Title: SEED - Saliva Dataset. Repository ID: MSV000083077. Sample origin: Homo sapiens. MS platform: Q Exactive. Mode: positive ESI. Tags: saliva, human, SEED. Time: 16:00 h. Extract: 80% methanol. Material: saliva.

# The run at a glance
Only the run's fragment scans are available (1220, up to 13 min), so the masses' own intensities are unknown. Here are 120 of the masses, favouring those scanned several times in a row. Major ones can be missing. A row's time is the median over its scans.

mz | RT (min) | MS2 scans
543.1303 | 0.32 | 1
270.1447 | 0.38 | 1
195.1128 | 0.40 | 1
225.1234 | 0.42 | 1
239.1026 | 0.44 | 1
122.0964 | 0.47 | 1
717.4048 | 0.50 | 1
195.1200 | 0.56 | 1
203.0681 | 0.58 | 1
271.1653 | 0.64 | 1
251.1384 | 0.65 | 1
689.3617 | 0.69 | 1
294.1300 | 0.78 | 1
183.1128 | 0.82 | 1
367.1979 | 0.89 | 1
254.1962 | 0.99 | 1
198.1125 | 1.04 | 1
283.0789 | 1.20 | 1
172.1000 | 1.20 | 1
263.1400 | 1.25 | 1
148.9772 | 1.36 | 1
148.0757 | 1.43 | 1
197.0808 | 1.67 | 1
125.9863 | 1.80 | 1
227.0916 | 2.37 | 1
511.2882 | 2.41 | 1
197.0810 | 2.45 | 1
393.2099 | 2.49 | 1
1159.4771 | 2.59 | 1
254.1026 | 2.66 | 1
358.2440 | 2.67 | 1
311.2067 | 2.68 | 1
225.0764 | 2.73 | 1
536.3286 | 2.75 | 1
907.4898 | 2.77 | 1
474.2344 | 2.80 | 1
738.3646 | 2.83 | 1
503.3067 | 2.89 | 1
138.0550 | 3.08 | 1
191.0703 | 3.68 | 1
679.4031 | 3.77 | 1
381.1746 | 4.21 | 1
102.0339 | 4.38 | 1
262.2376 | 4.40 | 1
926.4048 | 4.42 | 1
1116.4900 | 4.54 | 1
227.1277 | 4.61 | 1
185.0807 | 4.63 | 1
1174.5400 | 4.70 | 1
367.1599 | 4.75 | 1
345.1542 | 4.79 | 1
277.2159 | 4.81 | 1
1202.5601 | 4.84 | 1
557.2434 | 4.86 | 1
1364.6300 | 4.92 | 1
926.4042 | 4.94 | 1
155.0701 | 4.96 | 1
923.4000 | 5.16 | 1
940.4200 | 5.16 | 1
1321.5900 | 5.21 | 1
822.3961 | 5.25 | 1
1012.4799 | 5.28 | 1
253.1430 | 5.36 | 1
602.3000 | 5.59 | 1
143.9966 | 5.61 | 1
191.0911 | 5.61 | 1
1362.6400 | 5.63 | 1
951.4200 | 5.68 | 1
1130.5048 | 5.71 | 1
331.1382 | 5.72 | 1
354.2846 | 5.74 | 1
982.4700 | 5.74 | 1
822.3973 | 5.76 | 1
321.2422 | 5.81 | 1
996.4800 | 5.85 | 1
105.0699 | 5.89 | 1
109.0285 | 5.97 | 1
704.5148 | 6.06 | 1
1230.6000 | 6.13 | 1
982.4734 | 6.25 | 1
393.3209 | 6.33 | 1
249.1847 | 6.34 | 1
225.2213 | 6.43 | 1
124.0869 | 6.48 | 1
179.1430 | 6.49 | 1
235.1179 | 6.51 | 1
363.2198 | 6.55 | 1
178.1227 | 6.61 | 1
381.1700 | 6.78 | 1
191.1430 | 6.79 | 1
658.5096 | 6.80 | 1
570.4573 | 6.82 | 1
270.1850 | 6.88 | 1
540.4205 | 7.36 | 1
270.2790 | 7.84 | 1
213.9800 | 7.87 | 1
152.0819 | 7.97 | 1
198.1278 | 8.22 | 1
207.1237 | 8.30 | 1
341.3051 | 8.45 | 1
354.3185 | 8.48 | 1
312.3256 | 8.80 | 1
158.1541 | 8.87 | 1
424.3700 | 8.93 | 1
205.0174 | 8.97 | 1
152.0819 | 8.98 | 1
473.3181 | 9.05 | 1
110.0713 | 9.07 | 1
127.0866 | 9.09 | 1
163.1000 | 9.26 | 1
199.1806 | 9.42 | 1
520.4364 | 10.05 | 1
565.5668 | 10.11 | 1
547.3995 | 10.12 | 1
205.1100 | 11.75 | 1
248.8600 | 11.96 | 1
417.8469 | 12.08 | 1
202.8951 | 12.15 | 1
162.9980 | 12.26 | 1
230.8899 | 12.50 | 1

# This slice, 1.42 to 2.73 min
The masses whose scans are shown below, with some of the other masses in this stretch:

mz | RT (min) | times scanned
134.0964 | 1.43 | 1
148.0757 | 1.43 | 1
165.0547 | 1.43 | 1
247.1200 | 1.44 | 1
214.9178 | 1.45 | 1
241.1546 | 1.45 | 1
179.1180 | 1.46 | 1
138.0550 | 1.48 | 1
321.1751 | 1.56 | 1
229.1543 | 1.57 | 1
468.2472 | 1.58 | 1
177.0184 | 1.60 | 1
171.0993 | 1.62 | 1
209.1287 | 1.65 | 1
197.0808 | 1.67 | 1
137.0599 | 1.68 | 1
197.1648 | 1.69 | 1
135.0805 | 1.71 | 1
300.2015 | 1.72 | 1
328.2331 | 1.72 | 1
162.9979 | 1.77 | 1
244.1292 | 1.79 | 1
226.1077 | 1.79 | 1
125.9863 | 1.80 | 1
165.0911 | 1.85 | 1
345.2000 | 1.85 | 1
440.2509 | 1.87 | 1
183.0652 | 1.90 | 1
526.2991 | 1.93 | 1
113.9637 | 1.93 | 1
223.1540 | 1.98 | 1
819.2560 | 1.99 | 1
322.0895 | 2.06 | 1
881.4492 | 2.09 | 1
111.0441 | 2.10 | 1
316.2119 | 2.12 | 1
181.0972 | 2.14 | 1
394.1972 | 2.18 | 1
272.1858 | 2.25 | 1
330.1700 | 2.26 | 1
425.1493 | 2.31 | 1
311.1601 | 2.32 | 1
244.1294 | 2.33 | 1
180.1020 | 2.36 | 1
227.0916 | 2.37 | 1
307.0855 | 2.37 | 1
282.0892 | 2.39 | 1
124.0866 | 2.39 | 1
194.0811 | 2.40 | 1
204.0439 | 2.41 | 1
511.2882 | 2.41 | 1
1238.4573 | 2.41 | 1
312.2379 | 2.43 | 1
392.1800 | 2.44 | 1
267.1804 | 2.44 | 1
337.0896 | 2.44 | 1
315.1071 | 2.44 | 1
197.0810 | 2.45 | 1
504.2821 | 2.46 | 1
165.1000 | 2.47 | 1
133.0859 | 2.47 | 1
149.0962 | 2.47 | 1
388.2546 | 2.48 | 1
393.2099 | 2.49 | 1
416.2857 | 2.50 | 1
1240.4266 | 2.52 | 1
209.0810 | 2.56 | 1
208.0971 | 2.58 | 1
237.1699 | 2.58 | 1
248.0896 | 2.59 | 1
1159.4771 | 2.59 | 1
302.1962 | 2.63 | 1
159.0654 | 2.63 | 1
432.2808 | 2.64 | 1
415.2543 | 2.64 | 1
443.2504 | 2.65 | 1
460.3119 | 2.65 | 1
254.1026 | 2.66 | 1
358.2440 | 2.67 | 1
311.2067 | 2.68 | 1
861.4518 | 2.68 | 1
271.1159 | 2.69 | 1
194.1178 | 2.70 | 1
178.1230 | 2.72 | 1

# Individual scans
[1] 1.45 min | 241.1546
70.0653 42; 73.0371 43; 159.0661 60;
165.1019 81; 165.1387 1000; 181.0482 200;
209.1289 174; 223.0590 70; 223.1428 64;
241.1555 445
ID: The ion is C12H21N2O3+. Estimated probability 0.93.
Peaks:
- m/z 70.0653 C4H8N+
- m/z 165.1019 C9H13N2O+
- m/z 165.1387 C10H17N2+
- m/z 209.1289 C11H17N2O2+
- m/z 241.1555 precursor

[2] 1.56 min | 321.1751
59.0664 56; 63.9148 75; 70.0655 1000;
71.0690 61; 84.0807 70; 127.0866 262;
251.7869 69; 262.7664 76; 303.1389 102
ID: Fragments with one fitting formula: 127.0866 C6H11N2O+, 84.0807 C5H10N+, 70.0655 C4H8N+. Often a marker: 70.0655 (proline immonium); isomers are possible.

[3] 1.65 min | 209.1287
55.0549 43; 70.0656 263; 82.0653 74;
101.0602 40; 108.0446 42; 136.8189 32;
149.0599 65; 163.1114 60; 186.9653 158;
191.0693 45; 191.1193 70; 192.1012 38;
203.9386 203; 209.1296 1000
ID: Best ion formula, uncertain: C11H17N2O2+.

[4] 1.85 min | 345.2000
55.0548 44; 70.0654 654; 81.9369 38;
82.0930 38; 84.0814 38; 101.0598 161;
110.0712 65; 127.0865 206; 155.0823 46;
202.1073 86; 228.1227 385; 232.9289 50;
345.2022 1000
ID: Fragments with one fitting formula: 127.0865 C6H11N2O+, 110.0712 C5H8N3+, 101.0598 C5H9O2+, 84.0814 C5H10N+, 70.0654 C4H8N+, 55.0548 C4H7+. Often a marker: 70.0654 (proline immonium); isomers are possible.

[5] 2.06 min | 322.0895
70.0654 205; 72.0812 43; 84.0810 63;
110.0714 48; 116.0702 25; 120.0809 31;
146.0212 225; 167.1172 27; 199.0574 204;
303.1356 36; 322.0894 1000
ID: Ion C13H17NNaO7+, likely [M+Na]+ of C13H17NO7; structure open. Estimated probability 0.96.
Peaks:
- m/z 70.0654 C4H8N+
- m/z 72.0812 C4H10N+
- m/z 84.0810 C5H10N+
- m/z 116.0702 C5H10NO2+
- m/z 120.0809 C8H10N+
- m/z 146.0212 C6H5NNaO2+
- m/z 199.0574 C7H12NaO5+
- m/z 322.0894 precursor
Ranked candidates for C13H17NO7 [M+Na]+:
- COC1C(O)C(O)C(O)C(O)C1OC(=O)c1cccnc1 (0.21)
- COC1OC(COC(=O)c2ccccn2)C(O)C(O)C1O (0.13)
- COC1OC(COC(=O)c2cccnc2)C(O)C(O)C1O (in silico) (0.13)
- not listed (0.53)

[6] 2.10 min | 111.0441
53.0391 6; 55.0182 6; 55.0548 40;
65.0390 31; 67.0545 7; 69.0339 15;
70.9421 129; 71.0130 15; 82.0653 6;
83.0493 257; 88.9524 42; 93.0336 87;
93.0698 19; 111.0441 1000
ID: The ion is C6H7O2+. Estimated probability 1.00.
Peaks:
- m/z 55.0548 C4H7+
- m/z 65.0390 C5H5+
- m/z 69.0339 C4H5O+
- m/z 71.0130 C3H3O2+
- m/z 83.0493 C5H7O+
- m/z 93.0336 C6H5O+
- m/z 111.0441 precursor

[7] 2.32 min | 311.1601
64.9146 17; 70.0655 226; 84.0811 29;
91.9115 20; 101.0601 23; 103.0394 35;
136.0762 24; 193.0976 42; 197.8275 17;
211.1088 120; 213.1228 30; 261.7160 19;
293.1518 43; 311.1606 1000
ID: Ion C15H23N2O5+, likely [M+H]+ of C15H22N2O5; structure open. Estimated probability 0.79.
Peaks:
- m/z 70.0655 C4H8N+
- m/z 84.0811 C5H10N+
- m/z 101.0601 C5H9O2+
- m/z 103.0394 C4H7O3+
- m/z 136.0762 C8H10NO+
- m/z 193.0976 C10H13N2O2+
- m/z 211.1088 C10H15N2O3+
- m/z 213.1228 C10H17N2O3+
- m/z 311.1606 precursor

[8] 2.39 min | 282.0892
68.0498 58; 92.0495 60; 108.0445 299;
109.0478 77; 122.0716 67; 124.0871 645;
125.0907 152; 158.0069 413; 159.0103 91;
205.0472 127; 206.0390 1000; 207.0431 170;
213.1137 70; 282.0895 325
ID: Best ion formula, uncertain: C15H17KNO2+. Another ion of the same compound would help confirm this.

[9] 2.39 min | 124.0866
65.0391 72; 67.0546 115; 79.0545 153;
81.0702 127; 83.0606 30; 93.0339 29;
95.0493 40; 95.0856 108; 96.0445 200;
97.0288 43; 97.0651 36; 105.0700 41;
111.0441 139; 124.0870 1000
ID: Best ion formula, uncertain: C6H10N3+.

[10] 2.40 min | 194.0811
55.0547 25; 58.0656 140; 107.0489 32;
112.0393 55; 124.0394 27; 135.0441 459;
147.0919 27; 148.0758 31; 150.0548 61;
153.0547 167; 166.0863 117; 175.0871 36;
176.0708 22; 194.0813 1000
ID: The ion is C10H12NO3+. Estimated probability 0.99.
Peaks:
- m/z 55.0547 C4H7+
- m/z 58.0656 C3H8N+
- m/z 107.0489 C7H7O+
- m/z 112.0393 C5H6NO2+
- m/z 124.0394 C6H6NO2+
- m/z 135.0441 C8H7O2+
- m/z 148.0758 C9H10NO+
- m/z 150.0548 C8H8NO2+
- m/z 153.0547 C8H9O3+
- m/z 166.0863 C9H12NO2+
- m/z 176.0708 C10H10NO2+
- m/z 194.0813 precursor

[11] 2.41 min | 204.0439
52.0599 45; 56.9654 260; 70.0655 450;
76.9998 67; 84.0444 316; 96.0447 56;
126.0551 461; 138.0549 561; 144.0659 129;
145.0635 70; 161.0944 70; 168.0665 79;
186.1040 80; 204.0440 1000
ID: Best ion formula, uncertain: C14H6NO+. May be an in-source fragment.

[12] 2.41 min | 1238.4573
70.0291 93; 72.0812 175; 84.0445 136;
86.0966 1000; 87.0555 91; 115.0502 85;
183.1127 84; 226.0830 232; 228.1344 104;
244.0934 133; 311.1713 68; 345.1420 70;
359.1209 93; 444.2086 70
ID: Fragments with one fitting formula: 115.0502 C4H7N2O2+, 87.0555 C3H7N2O+, 86.0966 C5H12N+, 84.0445 C4H6NO+, 72.0812 C4H10N+, 70.0291 C3H4NO+. Often a marker: 86.0966 (leucine or isoleucine immonium); isomers are possible.

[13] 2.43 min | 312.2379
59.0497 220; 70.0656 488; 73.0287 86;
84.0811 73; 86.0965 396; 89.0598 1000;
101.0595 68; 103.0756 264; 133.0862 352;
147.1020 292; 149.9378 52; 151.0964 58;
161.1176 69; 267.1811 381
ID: Best ion formula, uncertain: C14H34NO6+. This scan alone may not settle the call. Estimated probability 0.81.
Peaks:
- m/z 59.0497 C3H7O+
- m/z 73.0287 C3H5O2+
- m/z 89.0598 C4H9O2+
- m/z 101.0595 C5H9O2+
- m/z 103.0756 C5H11O2+
- m/z 133.0862 C6H13O3+
- m/z 147.1020 C7H15O3+
- m/z 151.0964 C6H15O4+
- m/z 161.1176 C8H17O3+
- m/z 267.1811 C12H27O6+

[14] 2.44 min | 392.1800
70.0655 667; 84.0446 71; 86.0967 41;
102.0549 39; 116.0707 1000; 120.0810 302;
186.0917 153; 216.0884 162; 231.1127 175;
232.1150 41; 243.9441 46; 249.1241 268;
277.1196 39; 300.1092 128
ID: Likely Glu-Phe-Pro, NC(CCC(=O)O)C(=O)NC(Cc1ccccc1)C(=O)N1CCCC1C(=O)O or a close isomer (C19H25N3O6, [M+H]+). Estimated probability 0.74.
Peaks:
- m/z 70.0655 C4H8N+
- m/z 84.0446 C4H6NO+
- m/z 86.0967 C5H12N+
- m/z 116.0707 C5H10NO2+
- m/z 120.0810 C8H10N+
- m/z 186.0917 C12H12NO+
- m/z 231.1127 C13H15N2O2+
- m/z 249.1241 C13H17N2O3+

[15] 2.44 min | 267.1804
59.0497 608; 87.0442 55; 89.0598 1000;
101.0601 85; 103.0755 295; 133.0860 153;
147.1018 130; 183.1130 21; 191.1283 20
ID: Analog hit: 2,5,8,11,14-Pentaoxahexadecan-16-ol | COCCOCCOCCOCCOCCO | [M+H]+ | delta +14.0157 | +CH2. So [M+H]+ of C12H26O6. Most simply one more CH2 (methylated form or homolog), position undetermined. Treat the relationship as a lead only.
Peaks:
- m/z 59.0497 C3H7O+
- m/z 87.0442 C4H7O2+
- m/z 89.0598 C4H9O2+
- m/z 101.0601 C5H9O2+
- m/z 103.0755 C5H11O2+
- m/z 133.0860 C6H13O3+
- m/z 147.1018 C7H15O3+
- m/z 191.1283 C9H19O4+

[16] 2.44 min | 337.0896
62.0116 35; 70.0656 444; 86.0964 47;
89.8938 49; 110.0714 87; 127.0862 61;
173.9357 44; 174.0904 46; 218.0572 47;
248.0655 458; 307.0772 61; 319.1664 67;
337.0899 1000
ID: Fragments with one fitting formula: 110.0714 C5H8N3+, 86.0964 C5H12N+, 70.0656 C4H8N+. Often a marker: 110.0714 (histidine immonium), 70.0656 (proline immonium); isomers are possible.

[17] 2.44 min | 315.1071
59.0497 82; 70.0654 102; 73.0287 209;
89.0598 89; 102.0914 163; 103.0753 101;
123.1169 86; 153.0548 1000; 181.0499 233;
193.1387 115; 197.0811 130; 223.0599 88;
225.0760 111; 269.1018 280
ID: Neutral losses: CH2O2 to 269.1018, C6H10O5 to 153.0548. Fragments with one fitting formula: 153.0548 C8H9O3+, 123.1169 C9H15+, 103.0753 C5H11O2+, 102.0914 C5H12NO+, 89.0598 C4H9O2+, 73.0287 C3H5O2+, 70.0654 C4H8N+, 59.0497 C3H7O+.

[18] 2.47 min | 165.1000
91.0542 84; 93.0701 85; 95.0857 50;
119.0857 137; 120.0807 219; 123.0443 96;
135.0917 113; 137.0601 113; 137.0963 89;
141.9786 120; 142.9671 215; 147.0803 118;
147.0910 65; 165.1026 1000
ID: Fragments with one fitting formula: 95.0857 C7H11+.

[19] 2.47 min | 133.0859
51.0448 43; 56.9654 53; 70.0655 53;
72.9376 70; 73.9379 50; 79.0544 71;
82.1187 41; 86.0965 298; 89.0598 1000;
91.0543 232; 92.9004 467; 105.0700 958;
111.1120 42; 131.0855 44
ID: Fragments with one fitting formula: 89.0598 C4H9O2+, 70.0655 C4H8N+. Often a marker: 89.0598 (polyethylene glycol unit); isomers are possible.

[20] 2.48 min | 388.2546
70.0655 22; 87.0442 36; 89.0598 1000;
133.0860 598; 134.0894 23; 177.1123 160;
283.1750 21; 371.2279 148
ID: C16H34O9, seen as [M+NH4]+; assigned to Octaethylene glycol, OCCOCCOCCOCCOCCOCCOCCOCCO. Estimated probability 0.90. Class: Organooxygen compounds.
Peaks:
- m/z 89.0598 C4H9O2+ (piece *CCOCCO)
- m/z 133.0860 C6H13O3+ (piece *CCOCCOCCO)
- m/z 177.1123 C8H17O4+ (piece *CCOCCOCCOCCO)
- m/z 371.2279 C16H35O9+
Ranked candidates for C16H34O9 [M+NH4]+:
- Octaethylene glycol, OCCOCCOCCOCCOCCOCCOCCOCCO (0.90)
- not listed (0.10)

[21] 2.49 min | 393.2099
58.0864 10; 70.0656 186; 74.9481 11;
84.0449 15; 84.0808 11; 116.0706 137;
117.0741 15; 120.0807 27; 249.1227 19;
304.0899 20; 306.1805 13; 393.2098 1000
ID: Appears at about the same time as scan 20, and together they fit one molecule, C16H34O9, as [M+NH4]+ there and [M+Na]+ here. From this scan alone: Fragments with one fitting formula: 120.0807 C8H10N+, 116.0706 C5H10NO2+, 84.0808 C5H10N+, 84.0449 C4H6NO+, 70.0656 C4H8N+. Often a marker: 70.0656 (proline immonium); isomers are possible.

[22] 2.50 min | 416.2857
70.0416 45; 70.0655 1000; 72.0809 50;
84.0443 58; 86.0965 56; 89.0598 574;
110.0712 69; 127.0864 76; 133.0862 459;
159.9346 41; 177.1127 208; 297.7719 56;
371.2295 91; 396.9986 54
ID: Best ion formula, uncertain: C18H42NO9+. Estimated probability 0.82. Class: Organooxygen compounds. This scan alone may not settle the call.
Peaks:
- m/z 89.0598 C4H9O2+
- m/z 133.0862 C6H13O3+
- m/z 177.1127 C8H17O4+
- m/z 371.2295 C16H35O9+

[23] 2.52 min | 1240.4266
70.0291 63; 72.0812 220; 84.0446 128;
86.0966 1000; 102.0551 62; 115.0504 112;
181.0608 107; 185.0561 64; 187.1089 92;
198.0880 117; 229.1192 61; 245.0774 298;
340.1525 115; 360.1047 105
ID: Fragments with one fitting formula: 115.0504 C4H7N2O2+, 102.0551 C4H8NO2+, 86.0966 C5H12N+, 84.0446 C4H6NO+, 72.0812 C4H10N+, 70.0291 C3H4NO+. Often a marker: 86.0966 (leucine or isoleucine immonium); isomers are possible.

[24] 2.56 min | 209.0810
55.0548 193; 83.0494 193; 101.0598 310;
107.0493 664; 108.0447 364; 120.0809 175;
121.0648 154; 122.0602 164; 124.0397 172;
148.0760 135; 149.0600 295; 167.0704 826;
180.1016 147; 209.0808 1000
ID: Neutral losses: C2H2O to 167.0704, C2H4O2 to 149.0600. Fragments with one fitting formula: 121.0648 C8H9O+, 107.0493 C7H7O+, 101.0598 C5H9O2+, 83.0494 C5H7O+, 55.0548 C4H7+.

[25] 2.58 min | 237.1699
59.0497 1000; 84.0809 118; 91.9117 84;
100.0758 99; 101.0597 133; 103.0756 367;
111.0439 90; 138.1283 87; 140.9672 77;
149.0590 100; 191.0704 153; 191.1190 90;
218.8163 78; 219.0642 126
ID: Fragments with one fitting formula: 138.1283 C9H16N+, 103.0756 C5H11O2+, 100.0758 C5H10NO+, 84.0809 C5H10N+, 59.0497 C3H7O+.

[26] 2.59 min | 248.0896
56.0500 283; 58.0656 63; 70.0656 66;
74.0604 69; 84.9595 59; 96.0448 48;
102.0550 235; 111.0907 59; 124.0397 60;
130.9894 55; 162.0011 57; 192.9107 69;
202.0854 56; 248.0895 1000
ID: Best ion formula, uncertain: C11H15NNaO4+. Estimated probability 0.60.
Peaks:
- m/z 56.0500 C3H6N+
- m/z 58.0656 C3H8N+
- m/z 70.0656 C4H8N+
- m/z 74.0604 C3H8NO+
- m/z 96.0448 C5H6NO+
- m/z 102.0550 C4H8NO2+
- m/z 124.0397 C6H6NO2+
- m/z 248.0895 precursor

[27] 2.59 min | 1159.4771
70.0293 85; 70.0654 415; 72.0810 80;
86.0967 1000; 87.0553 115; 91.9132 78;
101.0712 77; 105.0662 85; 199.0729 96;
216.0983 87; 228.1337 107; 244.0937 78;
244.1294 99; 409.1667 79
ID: Fragments with one fitting formula: 105.0662 C3H9N2O2+, 101.0712 C4H9N2O+, 87.0553 C3H7N2O+, 86.0967 C5H12N+, 72.0810 C4H10N+, 70.0654 C4H8N+, 70.0293 C3H4NO+. Often a marker: 86.0967 (leucine or isoleucine immonium), 70.0654 (proline immonium); isomers are possible.

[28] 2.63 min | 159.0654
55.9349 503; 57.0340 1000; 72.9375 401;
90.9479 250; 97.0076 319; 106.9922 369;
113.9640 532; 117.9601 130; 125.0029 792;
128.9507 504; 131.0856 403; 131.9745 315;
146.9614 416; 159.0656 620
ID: Best ion formula, uncertain: C7H11O4+. This scan alone may not settle the call. Some main peaks are unassigned, so the spectrum may be mixed.

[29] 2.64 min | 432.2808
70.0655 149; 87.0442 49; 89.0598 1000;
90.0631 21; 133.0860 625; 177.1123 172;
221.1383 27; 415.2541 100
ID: Likely Nonaethylene glycol, OCCOCCOCCOCCOCCOCCOCCOCCOCCO (C18H38O10, [M+NH4]+). Estimated probability 0.87. Class: Organooxygen compounds.
Peaks:
- m/z 87.0442 C4H7O2+
- m/z 89.0598 C4H9O2+ (piece *CCOCCO)
- m/z 133.0860 C6H13O3+ (piece *CCOCCOCCO)
- m/z 177.1123 C8H17O4+ (piece *CCOCCOCCOCCO)
- m/z 415.2541 C18H39O10+
Ranked candidates for C18H38O10 [M+NH4]+:
- Nonaethylene glycol, OCCOCCOCCOCCOCCOCCOCCOCCOCCO (0.87)
- not listed (0.13)

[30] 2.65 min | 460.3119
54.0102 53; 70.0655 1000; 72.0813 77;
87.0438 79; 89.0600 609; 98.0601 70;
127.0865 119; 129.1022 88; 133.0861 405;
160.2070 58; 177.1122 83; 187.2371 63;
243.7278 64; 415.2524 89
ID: Best ion formula, uncertain: C20H46NO10+. Estimated probability 0.88. Class: Organooxygen compounds.
Peaks:
- m/z 87.0438 C4H7O2+
- m/z 89.0600 C4H9O2+
- m/z 133.0861 C6H13O3+
- m/z 177.1122 C8H17O4+
- m/z 415.2524 C18H39O10+

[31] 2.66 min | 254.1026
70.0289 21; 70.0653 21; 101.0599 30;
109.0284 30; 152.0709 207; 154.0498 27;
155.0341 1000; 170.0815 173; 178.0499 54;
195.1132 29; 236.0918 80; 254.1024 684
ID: Ion C12H16NO5+, likely [M+H]+ of C12H15NO5; structure open. Estimated probability 0.74.
Peaks:
- m/z 152.0709 C8H10NO2+
- m/z 155.0341 C7H7O4+
- m/z 170.0815 C8H12NO3+
- m/z 178.0499 C9H8NO3+
- m/z 236.0918 C12H14NO4+
- m/z 254.1024 precursor

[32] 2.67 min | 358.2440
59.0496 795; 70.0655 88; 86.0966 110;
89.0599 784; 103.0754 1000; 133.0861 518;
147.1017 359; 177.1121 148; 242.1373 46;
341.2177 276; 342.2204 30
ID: Likely COCCOCCOCCOCCOCCOCCOCCO (C15H32O8, [M+NH4]+). Estimated probability 0.79.
Peaks:
- m/z 59.0496 C3H7O+
- m/z 89.0599 C4H9O2+
- m/z 103.0754 C5H11O2+ (piece *CCOCCOC)
- m/z 133.0861 C6H13O3+
- m/z 147.1017 C7H15O3+ (piece *CCOCCOCCOC)
- m/z 177.1121 C8H17O4+
- m/z 341.2177 C15H33O8+
Ranked candidates for C15H32O8 [M+NH4]+:
- COCCOCCOCCOCCOCCOCCOCCO (0.79)
- not listed (0.21)

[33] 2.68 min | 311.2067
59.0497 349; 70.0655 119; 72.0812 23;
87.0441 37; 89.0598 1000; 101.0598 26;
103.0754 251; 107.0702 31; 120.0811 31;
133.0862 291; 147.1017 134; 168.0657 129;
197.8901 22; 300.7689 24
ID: Fragments with one fitting formula: 168.0657 C8H10NO3+, 147.1017 C7H15O3+, 133.0862 C6H13O3+, 103.0754 C5H11O2+, 89.0598 C4H9O2+, 70.0655 C4H8N+, 59.0497 C3H7O+. Often a marker: 133.0862 (polyethylene glycol unit), 89.0598 (polyethylene glycol unit); isomers are possible.

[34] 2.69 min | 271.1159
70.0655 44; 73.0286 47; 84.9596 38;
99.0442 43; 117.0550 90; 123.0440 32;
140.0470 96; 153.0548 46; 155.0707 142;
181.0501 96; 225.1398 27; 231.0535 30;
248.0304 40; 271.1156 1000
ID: Fragments with one fitting formula: 153.0548 C8H9O3+, 123.0440 C7H7O2+, 117.0550 C5H9O3+, 99.0442 C5H7O2+, 73.0286 C3H5O2+, 70.0655 C4H8N+. Often a marker: 70.0655 (proline immonium); isomers are possible.

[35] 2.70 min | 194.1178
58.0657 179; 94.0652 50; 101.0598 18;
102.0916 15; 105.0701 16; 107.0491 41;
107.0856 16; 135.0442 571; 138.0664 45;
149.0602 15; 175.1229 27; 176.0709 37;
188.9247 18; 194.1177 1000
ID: [M]+ of C11H16NO2; best candidate, uncertain: (4-carboxyphenyl)methyl-trimethylazanium, C[N+](C)(C)Cc1ccc(C(=O)O)cc1. Estimated probability 0.54.
Peaks:
- m/z 58.0657 C3H8N+
- m/z 94.0652 C6H8N+
- m/z 107.0491 C7H7O+
- m/z 135.0442 C8H7O2+
- m/z 194.1177 precursor
Ranked candidates for C11H16NO2 [M]+:
- (4-carboxyphenyl)methyl-trimethylazanium, C[N+](C)(C)Cc1ccc(C(=O)O)cc1 (0.54)
- (3-carboxyphenyl)methyl-trimethylazanium, C[N+](C)(C)Cc1cccc(C(=O)O)c1 (0.06)
- not listed (0.40)

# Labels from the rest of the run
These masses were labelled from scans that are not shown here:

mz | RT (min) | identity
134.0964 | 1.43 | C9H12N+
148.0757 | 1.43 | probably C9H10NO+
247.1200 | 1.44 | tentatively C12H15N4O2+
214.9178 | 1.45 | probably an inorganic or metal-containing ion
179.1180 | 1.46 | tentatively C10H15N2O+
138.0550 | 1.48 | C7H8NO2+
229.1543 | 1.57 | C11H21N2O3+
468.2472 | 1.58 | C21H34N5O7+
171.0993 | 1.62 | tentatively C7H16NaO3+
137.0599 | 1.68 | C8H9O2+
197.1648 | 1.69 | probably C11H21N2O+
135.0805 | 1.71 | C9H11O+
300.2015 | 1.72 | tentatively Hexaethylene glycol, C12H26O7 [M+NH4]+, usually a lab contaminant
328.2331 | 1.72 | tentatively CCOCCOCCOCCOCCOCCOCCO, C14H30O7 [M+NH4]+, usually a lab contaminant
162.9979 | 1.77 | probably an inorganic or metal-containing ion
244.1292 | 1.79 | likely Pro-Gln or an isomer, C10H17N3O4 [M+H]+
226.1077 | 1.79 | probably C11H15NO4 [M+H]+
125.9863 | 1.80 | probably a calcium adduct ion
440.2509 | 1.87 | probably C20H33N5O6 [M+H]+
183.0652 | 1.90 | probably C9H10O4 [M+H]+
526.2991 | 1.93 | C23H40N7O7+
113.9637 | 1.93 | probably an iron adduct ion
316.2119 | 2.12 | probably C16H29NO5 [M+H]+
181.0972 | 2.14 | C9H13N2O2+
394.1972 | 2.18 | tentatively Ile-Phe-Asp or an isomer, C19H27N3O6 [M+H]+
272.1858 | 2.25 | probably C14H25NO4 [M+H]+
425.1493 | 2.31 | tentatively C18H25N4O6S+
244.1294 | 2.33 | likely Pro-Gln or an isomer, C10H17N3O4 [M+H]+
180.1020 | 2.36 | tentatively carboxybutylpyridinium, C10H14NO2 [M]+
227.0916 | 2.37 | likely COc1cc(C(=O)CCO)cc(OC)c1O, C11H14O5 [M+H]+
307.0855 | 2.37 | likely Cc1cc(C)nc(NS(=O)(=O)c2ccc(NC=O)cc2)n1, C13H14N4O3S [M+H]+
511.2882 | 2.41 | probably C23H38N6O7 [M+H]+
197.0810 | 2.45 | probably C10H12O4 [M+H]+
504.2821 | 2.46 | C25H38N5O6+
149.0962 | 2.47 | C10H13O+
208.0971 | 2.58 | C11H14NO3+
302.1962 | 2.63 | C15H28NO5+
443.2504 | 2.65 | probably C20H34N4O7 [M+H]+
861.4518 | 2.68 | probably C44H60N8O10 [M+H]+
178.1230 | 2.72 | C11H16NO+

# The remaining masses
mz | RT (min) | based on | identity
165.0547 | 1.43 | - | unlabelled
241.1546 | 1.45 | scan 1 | C12H21N2O3+
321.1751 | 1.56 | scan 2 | unlabelled
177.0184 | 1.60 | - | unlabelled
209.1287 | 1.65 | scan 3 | tentatively C11H17N2O2+
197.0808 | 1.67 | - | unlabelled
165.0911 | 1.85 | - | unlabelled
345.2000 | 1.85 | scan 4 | unlabelled
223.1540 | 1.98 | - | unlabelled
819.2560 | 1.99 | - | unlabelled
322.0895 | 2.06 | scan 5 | probably C13H17NO7 [M+Na]+
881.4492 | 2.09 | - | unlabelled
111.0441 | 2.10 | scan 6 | C6H7O2+
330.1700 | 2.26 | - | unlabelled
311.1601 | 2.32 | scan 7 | probably C15H22N2O5 [M+H]+
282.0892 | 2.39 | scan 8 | tentatively C15H17KNO2+
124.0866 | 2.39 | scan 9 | tentatively C6H10N3+
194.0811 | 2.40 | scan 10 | C10H12NO3+
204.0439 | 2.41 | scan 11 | tentatively C14H6NO+
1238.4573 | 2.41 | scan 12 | unlabelled
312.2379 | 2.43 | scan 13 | tentatively C14H34NO6+
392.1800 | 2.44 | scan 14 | likely Glu-Phe-Pro or an isomer, C19H25N3O6 [M+H]+
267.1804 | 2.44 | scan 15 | probably C12H26O6 [M+H]+
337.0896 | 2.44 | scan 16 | unlabelled
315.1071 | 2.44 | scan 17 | unlabelled
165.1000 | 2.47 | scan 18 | unlabelled
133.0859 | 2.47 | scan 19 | unlabelled
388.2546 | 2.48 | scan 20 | Octaethylene glycol, C16H34O9 [M+NH4]+, usually a lab contaminant
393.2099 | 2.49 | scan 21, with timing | probably [M+Na]+ of the molecule that gives 388.2546 (Octaethylene glycol), usually a lab contaminant
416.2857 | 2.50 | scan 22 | tentatively C18H42NO9+
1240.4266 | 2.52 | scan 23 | unlabelled
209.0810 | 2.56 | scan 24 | unlabelled
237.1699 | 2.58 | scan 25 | unlabelled
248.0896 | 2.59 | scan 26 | tentatively C11H15NNaO4+
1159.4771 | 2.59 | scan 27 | unlabelled
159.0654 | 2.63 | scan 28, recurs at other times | tentatively C7H11O4+ (the spectrum may be mixed) (perhaps background, or a peak's tail)
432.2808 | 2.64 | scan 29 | likely Nonaethylene glycol, C18H38O10 [M+NH4]+, usually a lab contaminant
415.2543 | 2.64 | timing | probably [M+H]+ of the molecule that gives 432.2808 (likely Nonaethylene glycol), usually a lab contaminant
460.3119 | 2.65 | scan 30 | tentatively C20H46NO10+
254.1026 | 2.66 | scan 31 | probably C12H15NO5 [M+H]+
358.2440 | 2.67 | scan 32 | likely COCCOCCOCCOCCOCCOCCOCCO, C15H32O8 [M+NH4]+, usually a lab contaminant
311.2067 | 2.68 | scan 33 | unlabelled
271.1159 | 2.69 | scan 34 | unlabelled
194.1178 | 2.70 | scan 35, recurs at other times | tentatively (4-carboxyphenyl)methyl-trimethylazanium, C11H16NO2 [M]+, usually a lab contaminant (perhaps background, or a peak's tail)

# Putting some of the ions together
- At 2.48 min, 2 masses probably come from one molecule, Octaethylene glycol (C16H34O9), usually a lab contaminant: 388.2546 [M+NH4]+ and 393.2099 [M+Na]+.
- At 2.64 min, 2 masses probably come from one molecule, likely Nonaethylene glycol (C18H38O10), usually a lab contaminant: 432.2808 [M+NH4]+ and 415.2543 [M+H]+.